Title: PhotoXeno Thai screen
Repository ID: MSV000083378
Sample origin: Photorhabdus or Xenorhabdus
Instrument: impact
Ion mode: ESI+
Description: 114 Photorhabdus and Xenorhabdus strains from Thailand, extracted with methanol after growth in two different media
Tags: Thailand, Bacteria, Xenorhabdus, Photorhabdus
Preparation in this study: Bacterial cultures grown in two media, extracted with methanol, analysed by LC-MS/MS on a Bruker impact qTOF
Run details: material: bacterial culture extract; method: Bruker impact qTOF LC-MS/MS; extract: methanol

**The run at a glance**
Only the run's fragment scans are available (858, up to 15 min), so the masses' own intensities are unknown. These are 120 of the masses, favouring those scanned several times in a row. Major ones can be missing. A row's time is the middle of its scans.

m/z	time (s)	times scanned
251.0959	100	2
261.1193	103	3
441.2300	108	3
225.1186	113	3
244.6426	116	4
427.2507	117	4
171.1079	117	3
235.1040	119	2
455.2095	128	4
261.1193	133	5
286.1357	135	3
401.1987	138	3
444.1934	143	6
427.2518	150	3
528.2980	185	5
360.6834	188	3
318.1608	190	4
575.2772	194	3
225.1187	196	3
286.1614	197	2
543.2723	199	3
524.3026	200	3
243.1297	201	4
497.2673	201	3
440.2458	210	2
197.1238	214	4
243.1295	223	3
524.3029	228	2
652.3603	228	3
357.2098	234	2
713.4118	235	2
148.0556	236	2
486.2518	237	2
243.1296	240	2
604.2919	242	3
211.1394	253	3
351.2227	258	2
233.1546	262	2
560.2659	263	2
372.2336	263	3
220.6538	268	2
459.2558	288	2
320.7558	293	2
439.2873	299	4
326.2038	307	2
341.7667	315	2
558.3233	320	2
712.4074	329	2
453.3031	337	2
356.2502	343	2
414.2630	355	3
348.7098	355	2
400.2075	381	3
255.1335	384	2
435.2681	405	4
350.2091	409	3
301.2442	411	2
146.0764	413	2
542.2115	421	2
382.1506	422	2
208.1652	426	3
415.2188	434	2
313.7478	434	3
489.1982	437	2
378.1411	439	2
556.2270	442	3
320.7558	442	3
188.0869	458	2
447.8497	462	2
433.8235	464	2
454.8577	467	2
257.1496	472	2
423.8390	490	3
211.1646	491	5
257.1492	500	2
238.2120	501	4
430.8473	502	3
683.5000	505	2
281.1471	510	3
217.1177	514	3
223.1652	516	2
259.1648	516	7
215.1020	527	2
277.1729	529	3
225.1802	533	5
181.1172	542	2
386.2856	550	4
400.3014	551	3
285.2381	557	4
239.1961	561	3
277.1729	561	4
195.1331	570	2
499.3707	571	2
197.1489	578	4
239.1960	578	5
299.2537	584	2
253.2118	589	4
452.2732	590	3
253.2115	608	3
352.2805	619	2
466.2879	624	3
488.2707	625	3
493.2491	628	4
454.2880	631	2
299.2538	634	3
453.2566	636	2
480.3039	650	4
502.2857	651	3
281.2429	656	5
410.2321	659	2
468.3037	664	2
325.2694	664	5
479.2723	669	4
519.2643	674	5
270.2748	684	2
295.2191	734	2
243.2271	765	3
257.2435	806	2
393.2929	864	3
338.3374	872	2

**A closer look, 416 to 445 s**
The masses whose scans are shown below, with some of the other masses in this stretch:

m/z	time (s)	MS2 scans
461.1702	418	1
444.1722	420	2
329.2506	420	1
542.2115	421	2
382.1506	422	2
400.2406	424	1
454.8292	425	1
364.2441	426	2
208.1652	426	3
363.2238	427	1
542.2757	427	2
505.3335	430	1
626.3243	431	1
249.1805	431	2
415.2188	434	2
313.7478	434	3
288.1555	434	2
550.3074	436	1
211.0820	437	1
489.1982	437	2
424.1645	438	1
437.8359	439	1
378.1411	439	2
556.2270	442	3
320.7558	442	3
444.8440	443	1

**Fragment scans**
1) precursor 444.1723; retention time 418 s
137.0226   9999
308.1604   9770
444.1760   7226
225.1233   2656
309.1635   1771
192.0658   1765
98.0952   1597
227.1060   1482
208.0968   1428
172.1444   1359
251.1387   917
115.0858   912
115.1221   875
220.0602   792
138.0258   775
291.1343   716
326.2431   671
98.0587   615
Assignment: Likely Photobactin, CC1OC(c2cccc(O)c2O)=NC1C(=O)NCCCCNC(=O)c1cccc(O)c1O (C22H25N3O7, [M+H]+). Estimated probability 0.75. Class: Benzene and substituted derivatives.
Possible structures for C22H25N3O7 [M+H]+ (probability):
- Photobactin, CC1OC(c2cccc(O)c2O)=NC1C(=O)NCCCCNC(=O)c1cccc(O)c1O 0.75
- not listed 0.25
Peaks:
- 98.0587 C5H8NO+
- 98.0952 C6H12N+
- 115.0858 C5H11N2O+
- 115.1221 C6H15N2+
- 137.0226 C7H5O3+ from *C(=O)c1cccc(O)c1O
- 172.1444 C8H18N3O+
- 192.0658 C10H10NO3+
- 208.0968 C11H14NO3+ from *CCCCNC(=O)c1cccc(O)c1O
- 220.0602 C11H10NO4+ from *C(=O)C1N=C(c2cccc(O)c2O)OC1C
- 225.1233 C11H17N2O3+ from *NCCCCNC(=O)c1cccc(O)c1O
- 227.1060 C15H15O2+
- 444.1760 C22H26N3O7+ precursor

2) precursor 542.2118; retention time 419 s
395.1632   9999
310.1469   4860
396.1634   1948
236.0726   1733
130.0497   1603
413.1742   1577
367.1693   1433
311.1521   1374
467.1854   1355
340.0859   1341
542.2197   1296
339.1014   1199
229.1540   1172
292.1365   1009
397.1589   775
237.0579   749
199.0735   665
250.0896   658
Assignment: Neutral losses: C5H7NO3 to 413.1742. Formula: undetermined. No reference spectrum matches.

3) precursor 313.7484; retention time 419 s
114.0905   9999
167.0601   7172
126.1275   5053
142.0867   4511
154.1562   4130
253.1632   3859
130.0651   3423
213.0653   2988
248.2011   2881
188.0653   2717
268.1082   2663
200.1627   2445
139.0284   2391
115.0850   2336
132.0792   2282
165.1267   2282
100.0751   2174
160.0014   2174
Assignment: Formula: undetermined. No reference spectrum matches.

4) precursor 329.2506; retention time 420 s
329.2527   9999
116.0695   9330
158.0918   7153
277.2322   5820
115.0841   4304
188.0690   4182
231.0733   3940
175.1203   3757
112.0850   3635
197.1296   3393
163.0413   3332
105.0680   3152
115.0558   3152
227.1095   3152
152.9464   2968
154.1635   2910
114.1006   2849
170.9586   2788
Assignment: Ion formula probably C16H33N4O3+. This scan alone may not settle the call. Estimated probability 0.82.
Possible structures for C16H32N4O3 [M+H]+ (probability):
- C10:0 N-Acyl Arginine, CCCCCCCCCC(=O)NC(CCCNC(=N)N)C(=O)O (in silico) 0.08
- not listed 0.92
Peaks:
- 105.0680 C8H9+
- 112.0850 C5H10N3+
- 114.1006 C5H12N3+
- 115.0841 C5H11N2O+
- 116.0695 C5H10NO2+
- 158.0918 C6H12N3O2+
- 175.1203 C11H15N2+
- 197.1296 C10H17N2O2+
- 329.2527 C16H33N4O3+ precursor

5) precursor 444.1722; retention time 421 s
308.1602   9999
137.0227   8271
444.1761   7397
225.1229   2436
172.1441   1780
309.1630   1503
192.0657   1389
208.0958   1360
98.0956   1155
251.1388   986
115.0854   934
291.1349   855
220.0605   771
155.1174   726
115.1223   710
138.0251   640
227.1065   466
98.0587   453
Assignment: Likely Photobactin, CC1OC(c2cccc(O)c2O)=NC1C(=O)NCCCCNC(=O)c1cccc(O)c1O (C22H25N3O7, [M+H]+). Estimated probability 0.76. Class: Benzene and substituted derivatives.
Possible structures for C22H25N3O7 [M+H]+ (probability):
- Photobactin, CC1OC(c2cccc(O)c2O)=NC1C(=O)NCCCCNC(=O)c1cccc(O)c1O 0.76
- not listed 0.24
Peaks:
- 98.0587 C5H8NO+
- 98.0956 C6H12N+
- 115.0854 C5H11N2O+
- 115.1223 C6H15N2+
- 137.0227 C7H5O3+ from *C(=O)c1cccc(O)c1O
- 155.1174 C8H15N2O+
- 172.1441 C8H18N3O+
- 192.0657 C10H10NO3+
- 208.0958 C11H14NO3+ from *CCCCNC(=O)c1cccc(O)c1O
- 220.0605 C11H10NO4+ from *C(=O)C1N=C(c2cccc(O)c2O)OC1C
- 225.1229 C11H17N2O3+ from *NCCCCNC(=O)c1cccc(O)c1O
- 227.1065 C15H15O2+
- 444.1761 C22H26N3O7+ precursor

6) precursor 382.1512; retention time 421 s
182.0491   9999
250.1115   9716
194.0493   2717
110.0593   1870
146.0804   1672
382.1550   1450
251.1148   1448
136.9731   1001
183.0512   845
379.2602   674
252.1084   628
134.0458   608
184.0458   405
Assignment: Likely CSc1nc(NCC=C(C)C)c2ncn(C3OC(CO)C(O)C3O)c2n1 (C16H23N5O4S, [M+H]+). Estimated probability 0.74. Class: Purine nucleosides.
Possible structures for C16H23N5O4S [M+H]+ (probability):
- CSc1nc(NCC=C(C)C)c2ncn(C3OC(CO)C(O)C3O)c2n1 0.74
- not listed 0.26
Peaks:
- 110.0593 C6H8NO+
- 146.0804 C6H12NO3+
- 184.0458 C5H6N5O3+
- 250.1115 C11H16N5S+ from *n1cnc2c(NCC=C(C)C)nc(SC)nc21
- 382.1550 C16H24N5O4S+ precursor

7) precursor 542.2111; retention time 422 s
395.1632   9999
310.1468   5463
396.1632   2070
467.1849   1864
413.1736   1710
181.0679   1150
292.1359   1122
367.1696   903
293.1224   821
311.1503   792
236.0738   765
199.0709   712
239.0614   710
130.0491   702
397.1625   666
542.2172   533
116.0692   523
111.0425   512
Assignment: Neutral losses: C5H7NO3 to 413.1736. By mass alone: 116.0692 C5H10NO2+. Formula: undetermined. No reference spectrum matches.

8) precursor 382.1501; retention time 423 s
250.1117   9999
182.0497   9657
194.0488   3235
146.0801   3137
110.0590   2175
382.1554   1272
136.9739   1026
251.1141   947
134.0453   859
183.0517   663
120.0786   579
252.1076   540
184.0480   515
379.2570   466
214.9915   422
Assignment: Ion formula probably C16H24N5O4S+. Estimated probability 0.73.
Possible structures for C16H23N5O4S [M+H]+ (probability):
- CSc1nc(NCC=C(C)C)c2ncn(C3OC(CO)C(O)C3O)c2n1 0.23
- C=C(C)CCNc1nc(SC)nc2c1ncn2C1OC(CO)C(O)C1O 0.14
- CSc1nc(NC=CC(C)C)c2ncn(C3OC(CO)C(O)C3O)c2n1 0.03
- not listed 0.60
Peaks:
- 110.0590 C6H8NO+
- 120.0786 C8H10N+
- 146.0801 C6H12NO3+
- 250.1117 C11H16N5S+
- 252.1076 C10H14N5O3+
- 382.1554 C16H24N5O4S+ precursor

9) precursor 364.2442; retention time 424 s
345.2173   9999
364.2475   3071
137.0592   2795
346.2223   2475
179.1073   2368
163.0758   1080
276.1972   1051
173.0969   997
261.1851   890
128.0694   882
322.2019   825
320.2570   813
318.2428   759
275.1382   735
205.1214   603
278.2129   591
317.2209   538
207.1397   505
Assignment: Ion formula probably C21H34NO4+. Much of the strong signal is not assigned to this ion.

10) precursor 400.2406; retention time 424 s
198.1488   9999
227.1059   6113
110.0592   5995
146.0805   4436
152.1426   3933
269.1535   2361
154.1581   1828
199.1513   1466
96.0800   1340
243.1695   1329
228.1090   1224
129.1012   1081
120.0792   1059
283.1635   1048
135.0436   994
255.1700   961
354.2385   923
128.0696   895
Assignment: By mass alone: 154.1581 C10H20N+. Formula: undetermined. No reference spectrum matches.

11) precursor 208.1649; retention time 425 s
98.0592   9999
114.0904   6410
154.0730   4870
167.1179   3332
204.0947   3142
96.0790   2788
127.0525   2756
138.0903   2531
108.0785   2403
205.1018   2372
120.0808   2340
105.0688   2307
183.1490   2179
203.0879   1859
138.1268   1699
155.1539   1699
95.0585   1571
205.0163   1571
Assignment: By mass alone: 155.1539 C9H19N2+. Formula: undetermined. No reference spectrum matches.

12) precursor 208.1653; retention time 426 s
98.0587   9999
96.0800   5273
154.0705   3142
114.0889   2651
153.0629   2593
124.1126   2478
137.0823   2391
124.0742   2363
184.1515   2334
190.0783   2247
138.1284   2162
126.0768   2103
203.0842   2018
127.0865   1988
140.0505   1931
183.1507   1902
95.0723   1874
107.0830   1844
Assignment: Formula: undetermined. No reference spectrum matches.

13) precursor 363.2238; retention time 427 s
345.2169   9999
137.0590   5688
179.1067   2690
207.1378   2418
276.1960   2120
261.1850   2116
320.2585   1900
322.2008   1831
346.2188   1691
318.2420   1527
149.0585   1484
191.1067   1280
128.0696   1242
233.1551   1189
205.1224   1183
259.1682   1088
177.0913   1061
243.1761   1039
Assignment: Formula candidates: C20H31N2O4+ 0.63. Top candidate: [M+H]+ of C20H30N2O4. Assuming C20H31N2O4+: peaks explained: 345.2169 C20H29N2O3+, 322.2008 C18H28NO4+, 276.1960 C17H26NO2+, 261.1850 C17H25O2+, 259.1682 C17H23O2+, 207.1378 C13H19O2+, 205.1224 C13H17O2+, 191.1067 C12H15O2+, 179.1067 C11H15O2+, 177.0913 C11H13O2+, 149.0585 C9H9O2+, 137.0590 C8H9O2+, 128.0696 C6H10NO2+. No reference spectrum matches.

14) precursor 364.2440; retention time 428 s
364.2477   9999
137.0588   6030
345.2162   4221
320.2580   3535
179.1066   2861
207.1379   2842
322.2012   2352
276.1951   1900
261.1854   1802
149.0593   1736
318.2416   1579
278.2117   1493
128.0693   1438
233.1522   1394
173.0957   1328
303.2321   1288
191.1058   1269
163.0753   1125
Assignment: Ion formula probably C21H34NO4+. Estimated probability 0.63.
Peaks:
- 128.0693 C6H10NO2+
- 137.0588 C8H9O2+
- 149.0593 C9H9O2+
- 163.0753 C10H11O2+
- 173.0957 C12H13O+
- 179.1066 C11H15O2+
- 191.1058 C12H15O2+
- 207.1379 C13H19O2+
- 233.1522 C15H21O2+
- 261.1854 C17H25O2+
- 276.1951 C17H26NO2+ (loss of C4H8O2)
- 278.2117 C17H28NO2+ (loss of C4H6O2)
- 303.2321 C20H31O2+ (loss of CH3NO2)
- 318.2416 C20H32NO2+ (loss of CH2O2)
- 320.2580 C20H34NO2+ (loss of CO2)
- 322.2012 C18H28NO4+ (loss of C3H6)
- 364.2477 C21H34NO4+ precursor

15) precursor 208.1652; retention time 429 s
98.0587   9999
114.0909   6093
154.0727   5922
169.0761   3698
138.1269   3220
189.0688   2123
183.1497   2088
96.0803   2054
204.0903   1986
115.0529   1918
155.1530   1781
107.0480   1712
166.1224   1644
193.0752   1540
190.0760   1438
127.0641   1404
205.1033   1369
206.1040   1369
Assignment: By mass alone: 155.1530 C9H19N2+. Formula: undetermined. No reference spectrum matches.

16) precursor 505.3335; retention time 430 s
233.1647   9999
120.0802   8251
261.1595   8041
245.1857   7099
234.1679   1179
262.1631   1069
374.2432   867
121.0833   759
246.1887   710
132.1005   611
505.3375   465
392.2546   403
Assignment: C27H45N4O5+; most likely C27H44N4O5 as [M+H]+. No structure assigned. Estimated probability 0.97. Class: Polypeptides.
Peaks:
- 120.0802 C8H10N+
- 132.1005 C6H14NO2+
- 233.1647 C14H21N2O+
- 505.3375 C27H45N4O5+ precursor

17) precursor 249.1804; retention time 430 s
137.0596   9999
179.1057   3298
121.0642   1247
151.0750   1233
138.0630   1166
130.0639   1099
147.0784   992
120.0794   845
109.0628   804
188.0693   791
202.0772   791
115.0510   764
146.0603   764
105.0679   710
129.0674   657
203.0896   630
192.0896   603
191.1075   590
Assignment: Formula candidates: C16H25O2+ 0.19. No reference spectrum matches.

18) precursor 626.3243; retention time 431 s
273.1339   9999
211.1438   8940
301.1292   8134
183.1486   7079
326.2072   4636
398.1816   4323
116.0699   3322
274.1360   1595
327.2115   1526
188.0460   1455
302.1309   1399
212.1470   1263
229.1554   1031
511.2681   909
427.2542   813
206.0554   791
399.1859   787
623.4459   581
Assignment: C31H44N7O7+; most likely C31H43N7O7 as [M+H]+. No structure assigned. Estimated probability 0.82.
Peaks:
- 116.0699 C5H10NO2+
- 183.1486 C10H19N2O+
- 206.0554 C9H8N3O3+
- 211.1438 C11H19N2O2+
- 398.1816 C20H24N5O4+

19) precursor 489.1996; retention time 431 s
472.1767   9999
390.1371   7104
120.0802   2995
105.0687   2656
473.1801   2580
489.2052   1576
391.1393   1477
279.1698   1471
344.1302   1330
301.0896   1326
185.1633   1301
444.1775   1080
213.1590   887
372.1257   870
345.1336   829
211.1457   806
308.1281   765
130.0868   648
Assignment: Ion formula probably C26H30N2NaO6+. This ion alone may not settle the call. Estimated probability 0.55.
Peaks:
- 120.0802 C8H10N+
- 130.0868 C6H12NO2+
- 185.1633 C10H21N2O+
- 308.1281 C19H18NO3+
- 344.1302 C22H18NO3+
- 444.1775 C25H27NNaO5+ (loss of CH3NO)

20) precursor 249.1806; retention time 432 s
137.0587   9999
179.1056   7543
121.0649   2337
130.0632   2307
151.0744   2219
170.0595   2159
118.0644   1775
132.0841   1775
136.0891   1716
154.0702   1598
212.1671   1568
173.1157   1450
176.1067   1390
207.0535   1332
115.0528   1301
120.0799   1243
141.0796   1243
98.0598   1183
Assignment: Formula: undetermined. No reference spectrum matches.

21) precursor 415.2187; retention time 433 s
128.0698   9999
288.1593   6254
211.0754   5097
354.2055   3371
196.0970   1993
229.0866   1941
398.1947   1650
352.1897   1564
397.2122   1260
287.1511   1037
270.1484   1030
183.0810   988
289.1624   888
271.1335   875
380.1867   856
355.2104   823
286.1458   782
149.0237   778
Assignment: C23H31N2O5+; most likely C23H30N2O5 as [M+H]+. No structure assigned. Estimated probability 0.76.
Peaks:
- 128.0698 C6H10NO2+
- 149.0237 C8H5O3+
- 183.0810 C13H11O+
- 196.0970 C10H14NO3+
- 211.0754 C14H11O2+
- 229.0866 C14H13O3+
- 270.1484 C17H20NO2+
- 287.1511 C20H19N2+
- 288.1593 C17H22NO3+
- 352.1897 C22H26NO3+ (loss of CH5NO2)
- 354.2055 C22H28NO3+ (loss of CH3NO2)
- 380.1867 C23H26NO4+ (loss of H2O + NH3)
- 397.2122 C23H29N2O4+ (loss of H2O)
- 398.1947 C23H28NO5+ (loss of NH3)

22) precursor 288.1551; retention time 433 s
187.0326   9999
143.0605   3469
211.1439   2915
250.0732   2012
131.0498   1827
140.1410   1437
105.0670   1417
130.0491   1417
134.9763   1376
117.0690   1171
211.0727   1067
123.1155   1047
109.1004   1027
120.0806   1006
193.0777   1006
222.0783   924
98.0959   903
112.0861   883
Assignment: By mass alone: 140.1410 C9H18N+, 120.0806 C8H10N+, 98.0959 C6H12N+. Formula: undetermined. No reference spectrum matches.

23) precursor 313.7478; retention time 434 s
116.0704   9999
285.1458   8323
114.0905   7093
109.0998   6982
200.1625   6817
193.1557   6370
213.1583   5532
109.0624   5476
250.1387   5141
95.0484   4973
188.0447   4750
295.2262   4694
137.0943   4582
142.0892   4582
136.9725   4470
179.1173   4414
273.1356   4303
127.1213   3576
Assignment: Formula: undetermined. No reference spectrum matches.

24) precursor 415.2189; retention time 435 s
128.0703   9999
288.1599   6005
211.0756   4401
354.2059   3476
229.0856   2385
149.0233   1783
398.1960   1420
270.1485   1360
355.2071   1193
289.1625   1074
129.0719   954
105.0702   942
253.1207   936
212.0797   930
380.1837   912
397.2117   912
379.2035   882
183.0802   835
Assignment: C23H31N2O5+; most likely C23H30N2O5 as [M+H]+. No structure assigned. Estimated probability 0.75.
Peaks:
- 105.0702 C8H9+
- 128.0703 C6H10NO2+
- 149.0233 C8H5O3+
- 183.0802 C13H11O+
- 211.0756 C14H11O2+
- 229.0856 C14H13O3+
- 253.1207 C17H17O2+
- 270.1485 C17H20NO2+
- 288.1599 C17H22NO3+
- 354.2059 C22H28NO3+ (loss of CH3NO2)
- 379.2035 C23H27N2O3+ (loss of 2 H2O)
- 380.1837 C23H26NO4+ (loss of H2O + NH3)
- 397.2117 C23H29N2O4+ (loss of H2O)
- 398.1960 C23H28NO5+ (loss of NH3)

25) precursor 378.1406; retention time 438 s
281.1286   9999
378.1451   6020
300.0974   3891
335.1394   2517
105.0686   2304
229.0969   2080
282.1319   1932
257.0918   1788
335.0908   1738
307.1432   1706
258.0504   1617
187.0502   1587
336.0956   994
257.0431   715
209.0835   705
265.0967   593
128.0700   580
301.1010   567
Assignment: Neutral losses: C6H6 to 300.0974. Formula candidates: C21H20N3O4+ 0.10. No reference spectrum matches.

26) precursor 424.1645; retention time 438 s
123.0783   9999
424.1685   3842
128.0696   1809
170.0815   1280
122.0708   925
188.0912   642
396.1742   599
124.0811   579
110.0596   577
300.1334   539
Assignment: Formula candidates: C23H26N3O3S+ 0.13. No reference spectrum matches.

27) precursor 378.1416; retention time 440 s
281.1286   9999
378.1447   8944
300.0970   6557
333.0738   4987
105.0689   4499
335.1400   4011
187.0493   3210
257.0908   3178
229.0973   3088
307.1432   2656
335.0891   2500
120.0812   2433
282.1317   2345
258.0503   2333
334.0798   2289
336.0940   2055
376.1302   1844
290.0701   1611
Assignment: Neutral losses: C3H6 to 336.0940, C6H6 to 300.0970. Formula candidates: C21H20N3O4+ 0.30; C19H25NO5P+ 0.13. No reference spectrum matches.

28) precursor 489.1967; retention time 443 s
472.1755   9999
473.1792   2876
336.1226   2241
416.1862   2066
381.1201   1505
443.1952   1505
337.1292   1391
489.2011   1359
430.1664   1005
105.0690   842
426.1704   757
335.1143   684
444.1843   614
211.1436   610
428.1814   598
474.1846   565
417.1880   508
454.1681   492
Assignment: Neutral losses: CH2O2 to 443.1952. Formula candidates: C28H29N2O6+ 0.24. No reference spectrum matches.

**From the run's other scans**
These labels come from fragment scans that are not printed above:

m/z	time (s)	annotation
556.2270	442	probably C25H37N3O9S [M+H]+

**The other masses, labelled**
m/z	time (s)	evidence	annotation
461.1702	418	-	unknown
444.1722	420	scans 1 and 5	likely Photobactin, C22H25N3O7 [M+H]+
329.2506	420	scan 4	tentatively C16H33N4O3+
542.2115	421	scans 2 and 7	unknown
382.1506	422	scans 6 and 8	likely CSc1nc(NCC=C(C)C)c2ncn(C3OC(CO)C(O)C3O)c2n1, C16H23N5O4S [M+H]+
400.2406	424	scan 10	unknown
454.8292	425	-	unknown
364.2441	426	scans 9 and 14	tentatively C21H34NO4+ (the spectrum may be mixed)
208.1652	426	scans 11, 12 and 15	unknown
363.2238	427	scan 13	unknown
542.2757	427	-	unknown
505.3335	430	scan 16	probably C27H44N4O5 [M+H]+
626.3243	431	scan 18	probably C31H43N7O7 [M+H]+
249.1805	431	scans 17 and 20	unknown
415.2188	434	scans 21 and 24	probably C23H30N2O5 [M+H]+
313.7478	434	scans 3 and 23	unknown
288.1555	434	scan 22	unknown
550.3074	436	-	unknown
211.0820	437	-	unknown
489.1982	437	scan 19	tentatively C26H30N2NaO6+
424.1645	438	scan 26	unknown
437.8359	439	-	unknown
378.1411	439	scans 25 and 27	unknown
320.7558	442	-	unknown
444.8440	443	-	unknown